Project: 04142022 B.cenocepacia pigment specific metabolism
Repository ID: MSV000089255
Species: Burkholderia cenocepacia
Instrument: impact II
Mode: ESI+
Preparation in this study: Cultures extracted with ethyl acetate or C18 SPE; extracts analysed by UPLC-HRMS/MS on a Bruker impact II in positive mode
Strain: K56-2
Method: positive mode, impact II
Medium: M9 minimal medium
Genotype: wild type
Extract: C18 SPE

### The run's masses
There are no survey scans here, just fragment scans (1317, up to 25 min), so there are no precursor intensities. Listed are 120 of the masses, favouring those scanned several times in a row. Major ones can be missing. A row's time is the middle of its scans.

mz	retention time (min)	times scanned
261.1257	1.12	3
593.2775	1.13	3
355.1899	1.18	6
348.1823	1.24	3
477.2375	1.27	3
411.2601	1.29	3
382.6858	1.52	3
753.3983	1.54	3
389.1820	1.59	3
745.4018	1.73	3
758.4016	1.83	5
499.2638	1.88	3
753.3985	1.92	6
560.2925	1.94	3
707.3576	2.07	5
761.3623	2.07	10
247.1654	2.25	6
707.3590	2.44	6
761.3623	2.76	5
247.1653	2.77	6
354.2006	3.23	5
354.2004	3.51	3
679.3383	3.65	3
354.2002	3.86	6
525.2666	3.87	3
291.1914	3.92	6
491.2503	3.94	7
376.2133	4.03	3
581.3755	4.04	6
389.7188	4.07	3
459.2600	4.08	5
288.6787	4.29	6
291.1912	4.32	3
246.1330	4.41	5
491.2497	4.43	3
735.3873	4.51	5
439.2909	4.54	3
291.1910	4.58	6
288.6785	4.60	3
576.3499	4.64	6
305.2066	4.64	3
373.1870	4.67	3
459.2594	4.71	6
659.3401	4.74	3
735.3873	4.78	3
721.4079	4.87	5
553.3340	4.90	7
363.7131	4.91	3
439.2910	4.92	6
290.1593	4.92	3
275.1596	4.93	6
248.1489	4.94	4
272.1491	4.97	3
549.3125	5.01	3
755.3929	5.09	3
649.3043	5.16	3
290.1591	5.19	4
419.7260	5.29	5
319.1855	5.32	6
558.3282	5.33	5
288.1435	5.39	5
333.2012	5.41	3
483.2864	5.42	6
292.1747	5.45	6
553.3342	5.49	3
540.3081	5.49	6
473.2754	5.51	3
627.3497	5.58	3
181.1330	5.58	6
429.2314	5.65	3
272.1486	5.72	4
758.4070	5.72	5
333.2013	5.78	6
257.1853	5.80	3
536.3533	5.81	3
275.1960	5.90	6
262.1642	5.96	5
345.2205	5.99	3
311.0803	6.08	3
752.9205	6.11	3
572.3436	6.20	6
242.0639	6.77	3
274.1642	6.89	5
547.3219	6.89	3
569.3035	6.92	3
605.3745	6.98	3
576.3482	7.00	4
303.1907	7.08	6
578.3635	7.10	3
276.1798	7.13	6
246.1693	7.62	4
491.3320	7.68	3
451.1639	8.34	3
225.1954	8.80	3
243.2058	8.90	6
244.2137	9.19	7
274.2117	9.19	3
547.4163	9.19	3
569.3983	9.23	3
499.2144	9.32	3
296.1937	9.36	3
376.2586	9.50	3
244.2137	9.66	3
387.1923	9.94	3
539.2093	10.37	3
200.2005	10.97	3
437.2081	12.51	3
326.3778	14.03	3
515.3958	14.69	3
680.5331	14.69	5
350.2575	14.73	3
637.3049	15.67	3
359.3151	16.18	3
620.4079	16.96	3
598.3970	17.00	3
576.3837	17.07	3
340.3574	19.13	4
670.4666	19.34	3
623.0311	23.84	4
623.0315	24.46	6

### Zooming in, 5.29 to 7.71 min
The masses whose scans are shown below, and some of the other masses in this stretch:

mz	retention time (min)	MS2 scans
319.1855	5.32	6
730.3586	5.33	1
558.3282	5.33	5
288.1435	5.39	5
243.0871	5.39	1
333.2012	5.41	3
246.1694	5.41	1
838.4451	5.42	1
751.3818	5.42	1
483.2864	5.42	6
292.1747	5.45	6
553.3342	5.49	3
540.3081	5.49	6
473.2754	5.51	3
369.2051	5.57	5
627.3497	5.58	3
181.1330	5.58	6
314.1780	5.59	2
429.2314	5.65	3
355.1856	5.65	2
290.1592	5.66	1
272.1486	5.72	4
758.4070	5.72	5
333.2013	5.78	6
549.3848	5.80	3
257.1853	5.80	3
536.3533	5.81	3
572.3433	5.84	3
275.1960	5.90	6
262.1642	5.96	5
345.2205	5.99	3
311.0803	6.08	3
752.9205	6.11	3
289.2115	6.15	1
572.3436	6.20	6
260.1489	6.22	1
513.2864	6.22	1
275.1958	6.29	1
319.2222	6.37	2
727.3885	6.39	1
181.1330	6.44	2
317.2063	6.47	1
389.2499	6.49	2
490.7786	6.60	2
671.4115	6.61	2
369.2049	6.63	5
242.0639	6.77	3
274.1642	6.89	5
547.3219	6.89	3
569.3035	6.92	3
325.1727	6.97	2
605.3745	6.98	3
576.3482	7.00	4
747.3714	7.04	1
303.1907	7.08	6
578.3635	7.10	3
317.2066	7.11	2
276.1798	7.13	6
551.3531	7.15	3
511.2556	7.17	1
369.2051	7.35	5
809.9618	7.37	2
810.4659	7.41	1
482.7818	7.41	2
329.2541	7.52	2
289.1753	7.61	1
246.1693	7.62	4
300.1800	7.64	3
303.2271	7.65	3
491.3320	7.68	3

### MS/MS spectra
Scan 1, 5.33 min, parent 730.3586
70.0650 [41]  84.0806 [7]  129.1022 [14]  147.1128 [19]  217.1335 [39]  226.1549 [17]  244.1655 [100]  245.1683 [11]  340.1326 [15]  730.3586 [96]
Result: Likely formula C35H51N7O8S ([M+H]+, ion C35H52N7O8S+). Confidence 0.99.
Peaks:
  70.0650: C4H8N+
  84.0806: C5H10N+
  129.1022: C6H13N2O+
  147.1128: C6H15N2O2+
  217.1335: C13H17N2O+
  226.1549: C11H20N3O2+
  244.1655: C11H22N3O3+
  730.3586: precursor

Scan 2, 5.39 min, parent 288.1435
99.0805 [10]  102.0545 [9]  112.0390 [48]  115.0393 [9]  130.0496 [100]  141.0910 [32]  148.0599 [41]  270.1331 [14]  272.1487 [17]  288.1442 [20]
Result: Likely formula C13H21NO6 ([M+H]+, ion C13H22NO6+). Confidence 0.98.
Peaks:
  99.0805: C6H11O+ (C7H11NO5 lost)
  102.0545: C4H8NO2+ (C9H14O4 lost)
  112.0390: C5H6NO2+ (C8H16O4 lost)
  115.0393: C5H7O3+ (C8H15NO3 lost)
  130.0496: C5H8NO3+ (C8H14O3 lost)
  141.0910: C8H13O2+ (C5H9NO4 lost)
  148.0599: C5H10NO4+ (C8H12O2 lost)
  270.1331: C13H20NO5+ (H2O lost)
  288.1442: precursor
Possible structures for C13H21NO6 [M+H]+ (probability):
  CCCCCC(=O)CC(=O)NC(CCC(=O)O)C(=O)O (in silico): 17%
  not listed: 83%

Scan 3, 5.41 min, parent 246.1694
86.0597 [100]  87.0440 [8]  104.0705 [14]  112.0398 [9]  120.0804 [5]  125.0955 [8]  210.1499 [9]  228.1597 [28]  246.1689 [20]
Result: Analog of 3-hydroxytetradecanoyl GABA (CCCCCCCCCCCC(O)CC(=O)NCCCC(=O)O); mass difference -84.0939, -C6H12. Likely C12H23NO4, observed as [M+H]+. Likely change: C6H12 fewer (shorter chain). The link is tentative.
Peaks:
  86.0597: C4H8NO+ (C8H16O3 lost)
  87.0440: C4H7O2+ (C8H17NO2 lost)
  104.0705: C4H10NO2+ (C8H14O2 lost)
  112.0398: C5H6NO2+
  125.0955: C8H13O+ (C4H11NO3 lost)
  228.1597: C12H22NO3+ (H2O lost)
  246.1689: precursor

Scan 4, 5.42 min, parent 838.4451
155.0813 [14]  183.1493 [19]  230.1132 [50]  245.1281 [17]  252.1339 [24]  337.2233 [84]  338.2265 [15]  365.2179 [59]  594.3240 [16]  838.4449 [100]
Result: Likely formula C41H59N9O10 ([M+H]+, ion C41H60N9O10+). Confidence 0.90. Likely class: Peptidomimetics.
Peaks:
  155.0813: C7H11N2O2+
  183.1493: C10H19N2O+
  230.1132: C9H16N3O4+
  245.1281: C14H17N2O2+
  252.1339: C12H18N3O3+
  594.3240: C27H44N7O8+
  838.4449: precursor
Possible structures for C41H59N9O10 [M+H]+ (probability):
  CCC(C)C(NC(=O)C1CCCN1C(=O)CNC(=O)C1CCCN1C(=O)C(Cc1ccccc1)NC(=O)C1CCCN1)C(=O)N1CCCC1C(=O)NC(CC(N)=O)C(=O)O: 43%
  CC(C)CC(NC(=O)C1CCCN1C(=O)CNC(=O)C1CCCN1C(=O)C(Cc1ccccc1)NC(=O)C1CCCN1)C(=O)N1CCCC1C(=O)NC(CC(N)=O)C(=O)O (in silico): 3%
  not listed: 54%

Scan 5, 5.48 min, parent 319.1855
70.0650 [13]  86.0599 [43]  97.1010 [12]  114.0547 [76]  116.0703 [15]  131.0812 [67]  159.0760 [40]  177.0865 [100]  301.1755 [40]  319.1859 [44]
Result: Likely formula C14H26N2O6 ([M+H]+, ion C14H27N2O6+). Confidence 0.94. Likely class: Carboxylic acids and derivatives.
Peaks:
  70.0650: C4H8N+
  86.0599: C4H8NO+
  97.1010: C7H13+
  114.0547: C5H8NO2+
  116.0703: C5H10NO2+
  159.0760: C6H11N2O3+ (C8H16O3 lost)
  177.0865: C6H13N2O4+ (C8H14O2 lost)
  301.1755: C14H25N2O5+ (H2O lost)
  319.1859: precursor

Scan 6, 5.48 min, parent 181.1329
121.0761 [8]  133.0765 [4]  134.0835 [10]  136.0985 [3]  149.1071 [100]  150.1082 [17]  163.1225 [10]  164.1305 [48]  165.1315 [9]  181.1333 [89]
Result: Ion formula C10H17N2O+; adduct and structure open. Confidence 1.00.
Peaks:
  121.0761: C7H9N2+ (C3H8O lost)
  133.0765: C8H9N2+
  149.1071: C9H13N2+ (CH4O lost)
  163.1225: C10H15N2+ (H2O lost)
  164.1305: C10H16N2+•
  181.1333: precursor

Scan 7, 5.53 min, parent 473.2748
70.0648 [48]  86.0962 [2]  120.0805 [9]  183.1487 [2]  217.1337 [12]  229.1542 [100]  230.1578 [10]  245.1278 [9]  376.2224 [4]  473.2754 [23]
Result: Likely formula C25H36N4O5 ([M+H]+, ion C25H37N4O5+). Confidence 0.94. Likely class: Polypeptides.
Peaks:
  70.0648: C4H8N+
  120.0805: C8H10N+
  217.1337: C13H17N2O+
  229.1542: C11H21N2O3+
  245.1278: C14H17N2O2+
  473.2754: precursor
Possible structures for C25H36N4O5 [M+H]+ (probability):
  CCC(C)C(NC(=O)C1CCCN1C(=O)C(Cc1ccccc1)NC(=O)C1CCCN1)C(=O)O (in silico): 16%
  CC(C)CC(NC(=O)C1CCCN1C(=O)C(Cc1ccccc1)NC(=O)C1CCCN1)C(=O)O (in silico): 5%
  not listed: 79%

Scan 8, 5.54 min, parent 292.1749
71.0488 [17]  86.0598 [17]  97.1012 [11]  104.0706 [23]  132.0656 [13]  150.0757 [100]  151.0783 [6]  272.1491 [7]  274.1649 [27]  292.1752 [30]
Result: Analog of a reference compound (CCCCCC(O)CC(=O)NC(CCO)C(=O)O); mass difference +30.0106, +CH2O. Likely C13H25NO6, observed as [M+H]+. The scaffold is a hypothesis.
Peaks:
  86.0598: C4H8NO+
  97.1012: C7H13+ (C6H13NO6 lost)
  104.0706: C4H10NO2+ (C9H16O4 lost)
  132.0656: C5H10NO3+ (C8H16O3 lost)
  150.0757: C5H12NO4+ (C8H14O2 lost)
  274.1649: C13H24NO5+ (H2O lost)
  292.1752: precursor

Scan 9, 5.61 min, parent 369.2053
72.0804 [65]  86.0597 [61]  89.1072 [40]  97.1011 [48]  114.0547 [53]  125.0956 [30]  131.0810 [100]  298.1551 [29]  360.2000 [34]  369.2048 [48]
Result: Fragments with one fitting formula: 114.0547 C5H8NO2+, 97.1011 C7H13+, 89.1072 C4H13N2+, 86.0597 C4H8NO+, 72.0804 C4H10N+.

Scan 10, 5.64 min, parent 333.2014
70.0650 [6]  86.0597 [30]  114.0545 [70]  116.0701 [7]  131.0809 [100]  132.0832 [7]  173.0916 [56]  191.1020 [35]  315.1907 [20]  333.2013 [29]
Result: Likely formula C15H28N2O6 ([M+H]+, ion C15H29N2O6+). Confidence 0.99. Likely class: Carboxylic acids and derivatives.
Peaks:
  70.0650: C4H8N+
  86.0597: C4H8NO+
  114.0545: C5H8NO2+
  116.0701: C5H10NO2+
  173.0916: C7H13N2O3+ (C8H16O3 lost)
  191.1020: C7H15N2O4+ (C8H14O2 lost)
  315.1907: C15H27N2O5+ (H2O lost)
  333.2013: precursor

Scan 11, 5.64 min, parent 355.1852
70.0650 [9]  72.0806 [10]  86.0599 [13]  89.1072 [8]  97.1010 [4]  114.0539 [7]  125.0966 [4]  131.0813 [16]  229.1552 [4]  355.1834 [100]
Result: Formula candidates: C17H27N2O6+ 0.51. Top candidate: [M+H]+ of C17H26N2O6. Assuming C17H27N2O6+: peaks explained: 229.1552 C11H21N2O3+, 125.0966 C8H13O+, 114.0539 C5H8NO2+, 97.1010 C7H13+, 89.1072 C4H13N2+, 86.0599 C4H8NO+, 72.0806 C4H10N+, 70.0650 C4H8N+.

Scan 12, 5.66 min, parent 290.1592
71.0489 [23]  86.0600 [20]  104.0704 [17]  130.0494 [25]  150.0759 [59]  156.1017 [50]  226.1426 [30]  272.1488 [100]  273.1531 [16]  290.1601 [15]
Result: Likely formula C13H23NO6 ([M+H]+, ion C13H24NO6+). Confidence 0.95. Likely class: Carboxylic acids and derivatives.
Peaks:
  71.0489: C4H7O+
  86.0600: C4H8NO+
  104.0704: C4H10NO2+ (C9H14O4 lost)
  130.0494: C5H8NO3+ (C8H16O3 lost)
  150.0759: C5H12NO4+ (C8H12O2 lost)
  156.1017: C8H14NO2+ (C5H10O4 lost)
  272.1488: C13H22NO5+ (H2O lost)
  290.1601: precursor

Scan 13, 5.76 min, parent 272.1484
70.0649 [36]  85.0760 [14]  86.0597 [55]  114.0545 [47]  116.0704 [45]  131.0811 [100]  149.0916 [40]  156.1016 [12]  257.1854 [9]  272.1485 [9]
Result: Appears at about the same time as scan 12, and the two masses fit one molecule, C13H23NO6, as [M+H]+ there and [M+H-H2O]+ here. That would make the ion C13H22NO5+.
Peaks:
  70.0649: C4H8N+
  86.0597: C4H8NO+ (C9H14O4 lost)
  114.0545: C5H8NO2+ (C8H14O3 lost)
  116.0704: C5H10NO2+ (C8H12O3 lost)
  156.1016: C8H14NO2+ (C5H8O3 lost)
  272.1485: precursor

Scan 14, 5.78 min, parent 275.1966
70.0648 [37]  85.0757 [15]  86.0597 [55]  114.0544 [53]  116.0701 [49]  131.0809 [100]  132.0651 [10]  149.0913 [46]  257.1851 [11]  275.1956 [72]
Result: Likely formula C13H26N2O4 ([M+H]+, ion C13H27N2O4+). Confidence 1.00.
Peaks:
  70.0648: C4H8N+
  85.0757: C4H9N2+ (C9H18O4 lost)
  86.0597: C4H8NO+ (C9H19NO3 lost)
  114.0544: C5H8NO2+ (C8H19NO2 lost)
  116.0701: C5H10NO2+ (C8H17NO2 lost)
  132.0651: C5H10NO3+ (C8H17NO lost)
  149.0913: C5H13N2O3+ (C8H14O lost)
  257.1851: C13H25N2O3+ (H2O lost)
  275.1956: precursor
Possible structures for C13H26N2O4 [M+H]+ (probability):
  CCCCCCCC(=O)N(O)CCCC(N)C(=O)O (in silico): 13%
  not listed: 87%

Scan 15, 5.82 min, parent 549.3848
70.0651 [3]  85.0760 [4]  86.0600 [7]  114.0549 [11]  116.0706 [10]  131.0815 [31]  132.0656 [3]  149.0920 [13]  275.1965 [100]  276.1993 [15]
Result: Ion formula C26H53N4O8+; adduct and structure open. Confidence 0.98.
Peaks:
  86.0600: C4H8NO+
  114.0549: C5H8NO2+
  116.0706: C5H10NO2+
  149.0920: C5H13N2O3+
  275.1965: C13H27N2O4+

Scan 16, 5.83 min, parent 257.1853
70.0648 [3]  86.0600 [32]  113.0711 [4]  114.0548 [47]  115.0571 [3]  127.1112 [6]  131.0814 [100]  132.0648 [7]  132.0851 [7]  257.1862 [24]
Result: Likely formula C13H24N2O3 ([M+H]+, ion C13H25N2O3+). Confidence 0.80.
Peaks:
  86.0600: C4H8NO+ (C9H17NO2 lost)
  114.0548: C5H8NO2+ (C8H17NO lost)
  127.1112: C8H15O+ (C5H10N2O2 lost)
  132.0648: C5H10NO3+ (C8H15N lost)
  257.1862: precursor

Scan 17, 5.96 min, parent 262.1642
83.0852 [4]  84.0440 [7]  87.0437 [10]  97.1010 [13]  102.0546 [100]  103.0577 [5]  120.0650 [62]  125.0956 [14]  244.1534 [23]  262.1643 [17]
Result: Likely formula C12H23NO5 ([M+H]+, ion C12H24NO5+). Confidence 0.99.
Peaks:
  84.0440: C4H6NO+ (C8H18O4 lost)
  87.0437: C4H7O2+ (C8H17NO3 lost)
  97.1010: C7H13+ (C5H11NO5 lost)
  102.0546: C4H8NO2+ (C8H16O3 lost)
  120.0650: C4H10NO3+ (C8H14O2 lost)
  125.0956: C8H13O+ (C4H11NO4 lost)
  244.1534: C12H22NO4+ (H2O lost)
  262.1643: precursor

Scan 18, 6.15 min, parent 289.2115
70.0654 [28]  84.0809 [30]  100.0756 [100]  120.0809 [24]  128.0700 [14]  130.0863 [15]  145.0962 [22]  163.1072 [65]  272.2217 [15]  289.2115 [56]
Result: Likely formula C14H28N2O4 ([M+H]+, ion C14H29N2O4+). Confidence 0.96. Likely class: Carboxylic acids and derivatives.
Peaks:
  70.0654: C4H8N+
  84.0809: C5H10N+
  100.0756: C5H10NO+ (C9H19NO3 lost)
  120.0809: C8H10N+
  128.0700: C6H10NO2+ (C8H19NO2 lost)
  130.0863: C6H12NO2+ (C8H17NO2 lost)
  145.0962: C6H13N2O2+ (C8H16O2 lost)
  163.1072: C6H15N2O3+ (C8H14O lost)
  289.2115: precursor

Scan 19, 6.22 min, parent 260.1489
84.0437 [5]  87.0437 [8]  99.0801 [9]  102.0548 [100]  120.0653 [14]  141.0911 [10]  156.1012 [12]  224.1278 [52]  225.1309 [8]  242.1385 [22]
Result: Likely formula C12H21NO5 ([M+H]+, ion C12H22NO5+). Confidence 0.99.
Peaks:
  84.0437: C4H6NO+ (C8H16O4 lost)
  87.0437: C4H7O2+ (C8H15NO3 lost)
  99.0801: C6H11O+ (C6H11NO4 lost)
  102.0548: C4H8NO2+ (C8H14O3 lost)
  120.0653: C4H10NO3+ (C8H12O2 lost)
  141.0911: C8H13O2+ (C4H9NO3 lost)
  156.1012: C8H14NO2+ (C4H8O3 lost)
  224.1278: C12H18NO3+ (2 H2O lost)
  242.1385: C12H20NO4+ (H2O lost)

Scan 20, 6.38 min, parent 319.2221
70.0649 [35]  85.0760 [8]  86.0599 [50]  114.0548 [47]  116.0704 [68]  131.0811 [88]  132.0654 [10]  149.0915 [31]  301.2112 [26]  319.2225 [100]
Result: Likely formula C15H30N2O5 ([M+H]+, ion C15H31N2O5+). Confidence 0.92.
Peaks:
  70.0649: C4H8N+
  85.0760: C4H9N2+
  86.0599: C4H8NO+
  114.0548: C5H8NO2+
  116.0704: C5H10NO2+
  132.0654: C5H10NO3+ (C10H21NO2 lost)
  149.0915: C5H13N2O3+ (C10H18O2 lost)
  301.2112: C15H29N2O4+ (H2O lost)
  319.2225: precursor

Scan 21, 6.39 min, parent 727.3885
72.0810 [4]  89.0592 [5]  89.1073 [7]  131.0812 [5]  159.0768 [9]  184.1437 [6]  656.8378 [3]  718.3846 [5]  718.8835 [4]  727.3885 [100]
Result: Fragments with one fitting formula: 159.0768 C6H11N2O3+, 89.1073 C4H13N2+, 89.0592 C4H9O2+, 72.0810 C4H10N+.

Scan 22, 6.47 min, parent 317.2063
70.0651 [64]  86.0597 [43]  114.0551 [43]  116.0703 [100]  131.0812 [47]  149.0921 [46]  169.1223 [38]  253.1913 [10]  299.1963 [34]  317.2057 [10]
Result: Likely formula C15H28N2O5 ([M+H]+, ion C15H29N2O5+). Confidence 0.99.
Peaks:
  70.0651: C4H8N+
  86.0597: C4H8NO+
  114.0551: C5H8NO2+
  116.0703: C5H10NO2+
  149.0921: C5H13N2O3+ (C10H16O2 lost)
  169.1223: C10H17O2+ (C5H12N2O3 lost)
  253.1913: C14H25N2O2+ (CH2O2 + H2O lost)
  299.1963: C15H27N2O4+ (H2O lost)
  317.2057: precursor

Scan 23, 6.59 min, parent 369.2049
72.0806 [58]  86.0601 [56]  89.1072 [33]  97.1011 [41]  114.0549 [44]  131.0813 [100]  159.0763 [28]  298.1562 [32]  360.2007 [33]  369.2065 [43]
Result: Fragments with one fitting formula: 159.0763 C6H11N2O3+, 114.0549 C5H8NO2+, 97.1011 C7H13+, 89.1072 C4H13N2+, 86.0601 C4H8NO+, 72.0806 C4H10N+.

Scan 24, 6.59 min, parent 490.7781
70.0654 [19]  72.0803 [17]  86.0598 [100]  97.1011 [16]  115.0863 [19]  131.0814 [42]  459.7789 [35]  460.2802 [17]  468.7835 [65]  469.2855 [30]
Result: Fragments with one fitting formula: 115.0863 C5H11N2O+, 97.1011 C7H13+, 86.0598 C4H8NO+, 72.0803 C4H10N+, 70.0654 C4H8N+.

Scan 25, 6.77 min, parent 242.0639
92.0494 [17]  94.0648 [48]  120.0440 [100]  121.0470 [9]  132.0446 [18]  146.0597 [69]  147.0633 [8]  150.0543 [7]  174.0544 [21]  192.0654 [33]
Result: Fragments with one fitting formula: 94.0648 C6H8N+, 92.0494 C6H6N+. Formula candidates: C14H12NOS+ 0.09.

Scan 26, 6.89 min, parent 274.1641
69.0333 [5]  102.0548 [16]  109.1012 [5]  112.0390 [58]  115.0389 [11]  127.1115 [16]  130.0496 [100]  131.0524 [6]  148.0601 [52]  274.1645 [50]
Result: Likely formula C13H23NO5 ([M+H]+, ion C13H24NO5+). Confidence 0.97.
Peaks:
  69.0333: C4H5O+
  102.0548: C4H8NO2+ (C9H16O3 lost)
  109.1012: C8H13+ (C5H11NO5 lost)
  112.0390: C5H6NO2+ (C8H18O3 lost)
  115.0389: C5H7O3+ (C8H17NO2 lost)
  127.1115: C8H15O+ (C5H9NO4 lost)
  130.0496: C5H8NO3+ (C8H16O2 lost)
  148.0601: C5H10NO4+ (C8H14O lost)
  274.1645: precursor
Possible structures for C13H23NO5 [M+H]+ (probability):
  Glu-C8:0, CCCCCCCC(=O)NC(CCC(=O)O)C(=O)O: 33%
  not listed: 67%

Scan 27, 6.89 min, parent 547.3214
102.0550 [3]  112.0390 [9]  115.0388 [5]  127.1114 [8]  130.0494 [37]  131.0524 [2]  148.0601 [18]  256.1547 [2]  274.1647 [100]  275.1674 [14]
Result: Elutes with scan 26, and the two masses fit one molecule, C13H23NO5, as [M+H]+ there and [2M+H]+ here. That would make the ion C26H47N2O10+.
Peaks:
  112.0390: C5H6NO2+
  115.0388: C5H7O3+
  127.1114: C8H15O+
  130.0494: C5H8NO3+
  148.0601: C5H10NO4+
  274.1647: C13H24NO5+

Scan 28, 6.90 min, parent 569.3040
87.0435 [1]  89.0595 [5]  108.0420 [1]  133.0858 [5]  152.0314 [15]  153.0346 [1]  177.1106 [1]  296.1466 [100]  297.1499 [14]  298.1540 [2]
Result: Appears at about the same time as scan 26, and the two masses fit one molecule, C13H23NO5, as [M+H]+ there and [2M+Na]+ here. That would make the ion C26H46N2NaO10+.
Peaks:
  89.0595: C4H9O2+
  133.0858: C6H13O3+
  152.0314: C5H7NNaO3+
  296.1466: C13H23NNaO5+

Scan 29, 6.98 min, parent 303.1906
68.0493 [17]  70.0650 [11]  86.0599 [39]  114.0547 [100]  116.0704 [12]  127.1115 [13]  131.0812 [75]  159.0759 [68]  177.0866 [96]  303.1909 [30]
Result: Ion formula C14H27N2O5+; adduct and structure open. Confidence 0.95. Likely class: Carboxylic acids and derivatives.
Peaks:
  68.0493: C4H6N+
  70.0650: C4H8N+
  86.0599: C4H8NO+
  114.0547: C5H8NO2+ (C9H19NO3 lost)
  116.0704: C5H10NO2+ (C9H17NO3 lost)
  127.1115: C8H15O+ (C6H12N2O4 lost)
  159.0759: C6H11N2O3+ (C8H16O2 lost)
  177.0866: C6H13N2O4+ (C8H14O lost)
  303.1909: precursor

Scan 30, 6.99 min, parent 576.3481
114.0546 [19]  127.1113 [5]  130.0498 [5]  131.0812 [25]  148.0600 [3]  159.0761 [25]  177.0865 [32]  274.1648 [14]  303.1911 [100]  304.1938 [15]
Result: Fragments with one fitting formula: 159.0761 C6H11N2O3+, 130.0498 C5H8NO3+, 114.0546 C5H8NO2+.

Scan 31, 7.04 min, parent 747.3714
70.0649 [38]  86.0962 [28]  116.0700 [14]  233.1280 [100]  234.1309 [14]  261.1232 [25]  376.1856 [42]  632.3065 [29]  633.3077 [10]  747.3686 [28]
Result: Likely formula C39H50N6O9 ([M+H]+, ion C39H51N6O9+). Confidence 0.99. Likely class: Polypeptides.
Peaks:
  70.0649: C4H8N+
  86.0962: C5H12N+
  116.0700: C5H10NO2+
  233.1280: C13H17N2O2+
  261.1232: C14H17N2O3+
  376.1856: C19H26N3O5+
  632.3065: C34H42N5O7+ (C5H9NO2 lost)
  747.3686: precursor
Possible structures for C39H50N6O9 [M+H]+ (probability):
  CC(C)CC(NC(=O)C(Cc1ccccc1)NC(=O)C1CCC(=O)N1)C(=O)N1CCCC1C(=O)NC(Cc1ccc(O)cc1)C(=O)N1CCCC1C(=O)O (in silico): 16%
  not listed: 84%

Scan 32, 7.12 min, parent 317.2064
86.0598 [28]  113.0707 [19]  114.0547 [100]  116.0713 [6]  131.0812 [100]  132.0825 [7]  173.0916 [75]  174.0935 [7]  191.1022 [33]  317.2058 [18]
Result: Likely formula C15H28N2O5 ([M+H]+, ion C15H29N2O5+). Confidence 0.86. Likely class: Carboxylic acids and derivatives.
Peaks:
  86.0598: C4H8NO+
  113.0707: C5H9N2O+
  114.0547: C5H8NO2+
  116.0713: C5H10NO2+
  173.0916: C7H13N2O3+ (C8H16O2 lost)
  191.1022: C7H15N2O4+ (C8H14O lost)
  317.2058: precursor
Possible structures for C15H28N2O5 [M+H]+ (probability):
  CCCCCCCC(=O)N(O)CCCC(NC(C)=O)C(=O)O (in silico): 12%
  not listed: 88%

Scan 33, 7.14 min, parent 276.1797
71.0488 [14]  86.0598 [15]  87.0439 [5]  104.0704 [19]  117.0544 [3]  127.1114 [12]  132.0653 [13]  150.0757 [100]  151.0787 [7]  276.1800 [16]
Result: Level 3: related to the [M+H]+ ion of Thr-C8:0, CCCCCCCC(=O)NC(C(=O)O)C(C)O, with +CH2O (+30.0106 Da). Formula C13H25NO5, [M+H]+. The link is tentative.
Peaks:
  86.0598: C4H8NO+ (C9H18O4 lost)
  104.0704: C4H10NO2+ (C9H16O3 lost)
  127.1114: C8H15O+ (C5H11NO4 lost)
  132.0653: C5H10NO3+ (C8H16O2 lost)
  150.0757: C5H12NO4+ (C8H14O lost)
  276.1800: precursor

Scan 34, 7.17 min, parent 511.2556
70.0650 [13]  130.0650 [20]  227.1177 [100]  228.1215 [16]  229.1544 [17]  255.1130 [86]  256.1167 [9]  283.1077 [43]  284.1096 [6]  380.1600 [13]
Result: Likely formula C27H34N4O6 ([M+H]+, ion C27H35N4O6+). Confidence 0.97.
Peaks:
  70.0650: C4H8N+
  130.0650: C9H8N+
  227.1177: C14H15N2O+
  229.1544: C11H21N2O3+
  255.1130: C15H15N2O2+
  283.1077: C16H15N2O3+
  380.1600: C21H22N3O4+ (C6H13NO2 lost)

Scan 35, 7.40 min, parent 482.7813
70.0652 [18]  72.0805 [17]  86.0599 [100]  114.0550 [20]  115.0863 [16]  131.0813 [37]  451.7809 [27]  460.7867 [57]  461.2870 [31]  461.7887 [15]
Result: Fragments with one fitting formula: 115.0863 C5H11N2O+, 114.0550 C5H8NO2+, 86.0599 C4H8NO+, 72.0805 C4H10N+, 70.0652 C4H8N+.

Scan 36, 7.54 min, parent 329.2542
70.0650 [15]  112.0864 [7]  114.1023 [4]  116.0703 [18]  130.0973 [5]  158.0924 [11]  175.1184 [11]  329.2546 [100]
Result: Likely formula C16H32N4O3 ([M+H]+, ion C16H33N4O3+). Confidence 0.98. Likely class: Carboxylic acids and derivatives.
Peaks:
  70.0650: C4H8N+
  112.0864: C5H10N3+
  114.1023: C5H12N3+
  116.0703: C5H10NO2+
  130.0973: C5H12N3O+ (C11H21NO2 lost)
  158.0924: C6H12N3O2+ (C10H21NO lost)
  175.1184: C6H15N4O2+ (C10H18O lost)
  329.2546: precursor

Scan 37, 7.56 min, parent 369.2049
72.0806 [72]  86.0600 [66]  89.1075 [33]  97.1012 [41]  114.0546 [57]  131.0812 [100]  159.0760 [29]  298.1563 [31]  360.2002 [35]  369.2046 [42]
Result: Fragments with one fitting formula: 159.0760 C6H11N2O3+, 114.0546 C5H8NO2+, 97.1012 C7H13+, 89.1075 C4H13N2+, 86.0600 C4H8NO+, 72.0806 C4H10N+.

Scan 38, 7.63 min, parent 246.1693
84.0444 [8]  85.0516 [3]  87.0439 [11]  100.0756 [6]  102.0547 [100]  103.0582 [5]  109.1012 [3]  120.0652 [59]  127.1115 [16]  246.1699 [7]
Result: Ion formula C12H24NO4+; adduct and structure open. Confidence 1.00.
Peaks:
  84.0444: C4H6NO+ (C8H18O3 lost)
  87.0439: C4H7O2+ (C8H17NO2 lost)
  100.0756: C5H10NO+ (C7H14O3 lost)
  102.0547: C4H8NO2+ (C8H16O2 lost)
  120.0652: C4H10NO3+ (C8H14O lost)
  127.1115: C8H15O+ (C4H9NO3 lost)
  246.1699: precursor

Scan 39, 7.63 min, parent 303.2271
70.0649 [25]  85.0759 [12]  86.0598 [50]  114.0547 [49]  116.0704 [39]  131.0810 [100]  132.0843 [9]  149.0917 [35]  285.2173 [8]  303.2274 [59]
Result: Likely formula C15H30N2O4 ([M+H]+, ion C15H31N2O4+). Confidence 0.99.
Peaks:
  70.0649: C4H8N+
  85.0759: C4H9N2+
  86.0598: C4H8NO+
  114.0547: C5H8NO2+ (C10H23NO2 lost)
  116.0704: C5H10NO2+ (C10H21NO2 lost)
  149.0917: C5H13N2O3+ (C10H18O lost)
  285.2173: C15H29N2O3+ (H2O lost)
  303.2274: precursor

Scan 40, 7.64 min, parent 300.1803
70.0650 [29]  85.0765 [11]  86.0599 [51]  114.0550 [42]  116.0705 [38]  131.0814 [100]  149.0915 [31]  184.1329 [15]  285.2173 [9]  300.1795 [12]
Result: Ion formula probably C15H26NO5+. Confidence 0.60.
Peaks:
  70.0650: C4H8N+
  86.0599: C4H8NO+
  114.0550: C5H8NO2+ (C10H18O3 lost)
  116.0705: C5H10NO2+ (C10H16O3 lost)
  184.1329: C10H18NO2+ (C5H8O3 lost)
  300.1795: precursor

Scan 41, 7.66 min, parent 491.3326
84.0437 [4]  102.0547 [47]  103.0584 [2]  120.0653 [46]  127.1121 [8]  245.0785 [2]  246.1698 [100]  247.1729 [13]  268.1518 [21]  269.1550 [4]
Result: Ion formula C24H47N2O8+; adduct and structure open. Confidence 0.98.
Peaks:
  84.0437: C4H6NO+
  102.0547: C4H8NO2+
  120.0653: C4H10NO3+
  127.1121: C8H15O+
  246.1698: C12H24NO4+

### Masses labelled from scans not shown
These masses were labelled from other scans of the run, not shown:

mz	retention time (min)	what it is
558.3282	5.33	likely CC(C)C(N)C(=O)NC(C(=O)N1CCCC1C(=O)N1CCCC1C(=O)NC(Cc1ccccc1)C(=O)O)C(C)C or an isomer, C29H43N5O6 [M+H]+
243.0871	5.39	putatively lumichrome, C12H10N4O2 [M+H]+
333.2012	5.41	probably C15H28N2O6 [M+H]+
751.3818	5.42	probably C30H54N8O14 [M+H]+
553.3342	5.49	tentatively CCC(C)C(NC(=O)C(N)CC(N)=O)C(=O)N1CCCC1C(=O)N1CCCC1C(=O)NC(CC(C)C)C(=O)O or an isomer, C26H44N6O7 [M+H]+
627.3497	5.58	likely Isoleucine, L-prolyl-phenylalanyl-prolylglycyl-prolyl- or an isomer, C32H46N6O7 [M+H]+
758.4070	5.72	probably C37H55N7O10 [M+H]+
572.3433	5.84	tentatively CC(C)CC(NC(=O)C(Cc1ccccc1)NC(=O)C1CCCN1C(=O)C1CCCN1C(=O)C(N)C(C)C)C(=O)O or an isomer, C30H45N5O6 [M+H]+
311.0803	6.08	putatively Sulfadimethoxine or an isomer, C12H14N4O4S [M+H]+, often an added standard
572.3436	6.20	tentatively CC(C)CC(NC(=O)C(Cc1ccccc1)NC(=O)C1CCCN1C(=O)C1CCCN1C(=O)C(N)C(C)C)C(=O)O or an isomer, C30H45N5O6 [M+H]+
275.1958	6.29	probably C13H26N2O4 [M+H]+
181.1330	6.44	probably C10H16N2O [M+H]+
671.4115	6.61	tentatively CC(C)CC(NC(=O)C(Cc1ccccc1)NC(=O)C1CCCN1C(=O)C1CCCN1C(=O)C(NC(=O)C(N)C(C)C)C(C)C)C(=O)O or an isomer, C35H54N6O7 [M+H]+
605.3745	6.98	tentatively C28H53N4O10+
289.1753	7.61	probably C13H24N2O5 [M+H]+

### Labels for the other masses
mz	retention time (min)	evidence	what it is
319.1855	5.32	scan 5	probably C14H26N2O6 [M+H]+
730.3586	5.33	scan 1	probably C35H51N7O8S [M+H]+
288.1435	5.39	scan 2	probably C13H21NO6 [M+H]+
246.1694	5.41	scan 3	probably C12H23NO4 [M+H]+
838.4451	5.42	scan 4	probably C41H59N9O10 [M+H]+
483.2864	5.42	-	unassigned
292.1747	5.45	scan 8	probably C13H25NO6 [M+H]+
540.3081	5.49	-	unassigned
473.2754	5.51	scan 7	probably C25H36N4O5 [M+H]+
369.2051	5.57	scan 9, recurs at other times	unassigned (perhaps background, or a peak's tail)
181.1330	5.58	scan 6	C10H17N2O+
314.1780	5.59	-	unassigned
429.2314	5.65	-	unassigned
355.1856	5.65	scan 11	unassigned
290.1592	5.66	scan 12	probably C13H23NO6 [M+H]+
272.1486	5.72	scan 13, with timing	probably [M+H-H2O]+ of the molecule that gives 290.1592 (C13H23NO6)
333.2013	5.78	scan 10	probably C15H28N2O6 [M+H]+
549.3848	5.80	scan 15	C26H53N4O8+
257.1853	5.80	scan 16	probably C13H24N2O3 [M+H]+
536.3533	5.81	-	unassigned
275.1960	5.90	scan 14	probably C13H26N2O4 [M+H]+
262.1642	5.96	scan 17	probably C12H23NO5 [M+H]+
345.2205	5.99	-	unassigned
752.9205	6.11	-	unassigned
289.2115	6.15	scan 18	probably C14H28N2O4 [M+H]+
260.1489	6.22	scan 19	probably C12H21NO5 [M+H]+
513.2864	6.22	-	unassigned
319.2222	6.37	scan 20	probably C15H30N2O5 [M+H]+
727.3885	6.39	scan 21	unassigned
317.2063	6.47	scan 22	probably C15H28N2O5 [M+H]+
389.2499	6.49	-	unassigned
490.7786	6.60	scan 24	unassigned
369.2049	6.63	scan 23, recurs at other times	unassigned (perhaps background, or a peak's tail)
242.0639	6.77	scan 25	unassigned
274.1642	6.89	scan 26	probably C13H23NO5 [M+H]+
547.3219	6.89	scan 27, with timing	probably [2M+H]+ of the molecule that gives 274.1642 (C13H23NO5)
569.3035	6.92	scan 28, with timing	probably [2M+Na]+ of the molecule that gives 274.1642 (C13H23NO5)
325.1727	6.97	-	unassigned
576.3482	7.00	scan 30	unassigned
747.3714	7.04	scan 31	probably C39H50N6O9 [M+H]+
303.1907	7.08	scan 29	C14H27N2O5+
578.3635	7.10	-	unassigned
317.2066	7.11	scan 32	probably C15H28N2O5 [M+H]+
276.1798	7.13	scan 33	probably C13H25NO5 [M+H]+
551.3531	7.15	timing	probably [2M+H]+ of the molecule that gives 276.1798 (C13H25NO5)
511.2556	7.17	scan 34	probably C27H34N4O6 [M+H]+
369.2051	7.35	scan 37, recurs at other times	unassigned (perhaps background, or a peak's tail)
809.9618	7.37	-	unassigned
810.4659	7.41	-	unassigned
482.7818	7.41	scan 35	unassigned
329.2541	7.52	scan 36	probably C16H32N4O3 [M+H]+
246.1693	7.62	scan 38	C12H24NO4+
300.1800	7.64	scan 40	tentatively C15H26NO5+
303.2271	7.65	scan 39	probably C15H30N2O4 [M+H]+
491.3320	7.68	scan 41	C24H47N2O8+

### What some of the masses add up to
- At 5.66 min, 2 masses probably come from one molecule, C13H23NO6: 290.1592 [M+H]+ and 272.1486 [M+H-H2O]+.
- At 6.89 min, 3 masses probably come from one molecule, C13H23NO5: 274.1642 [M+H]+, 547.3219 [2M+H]+ and 569.3035 [2M+Na]+.
- At 7.13 min, 2 masses probably come from one molecule, C13H25NO5: 276.1798 [M+H]+ and 551.3531 [2M+H]+.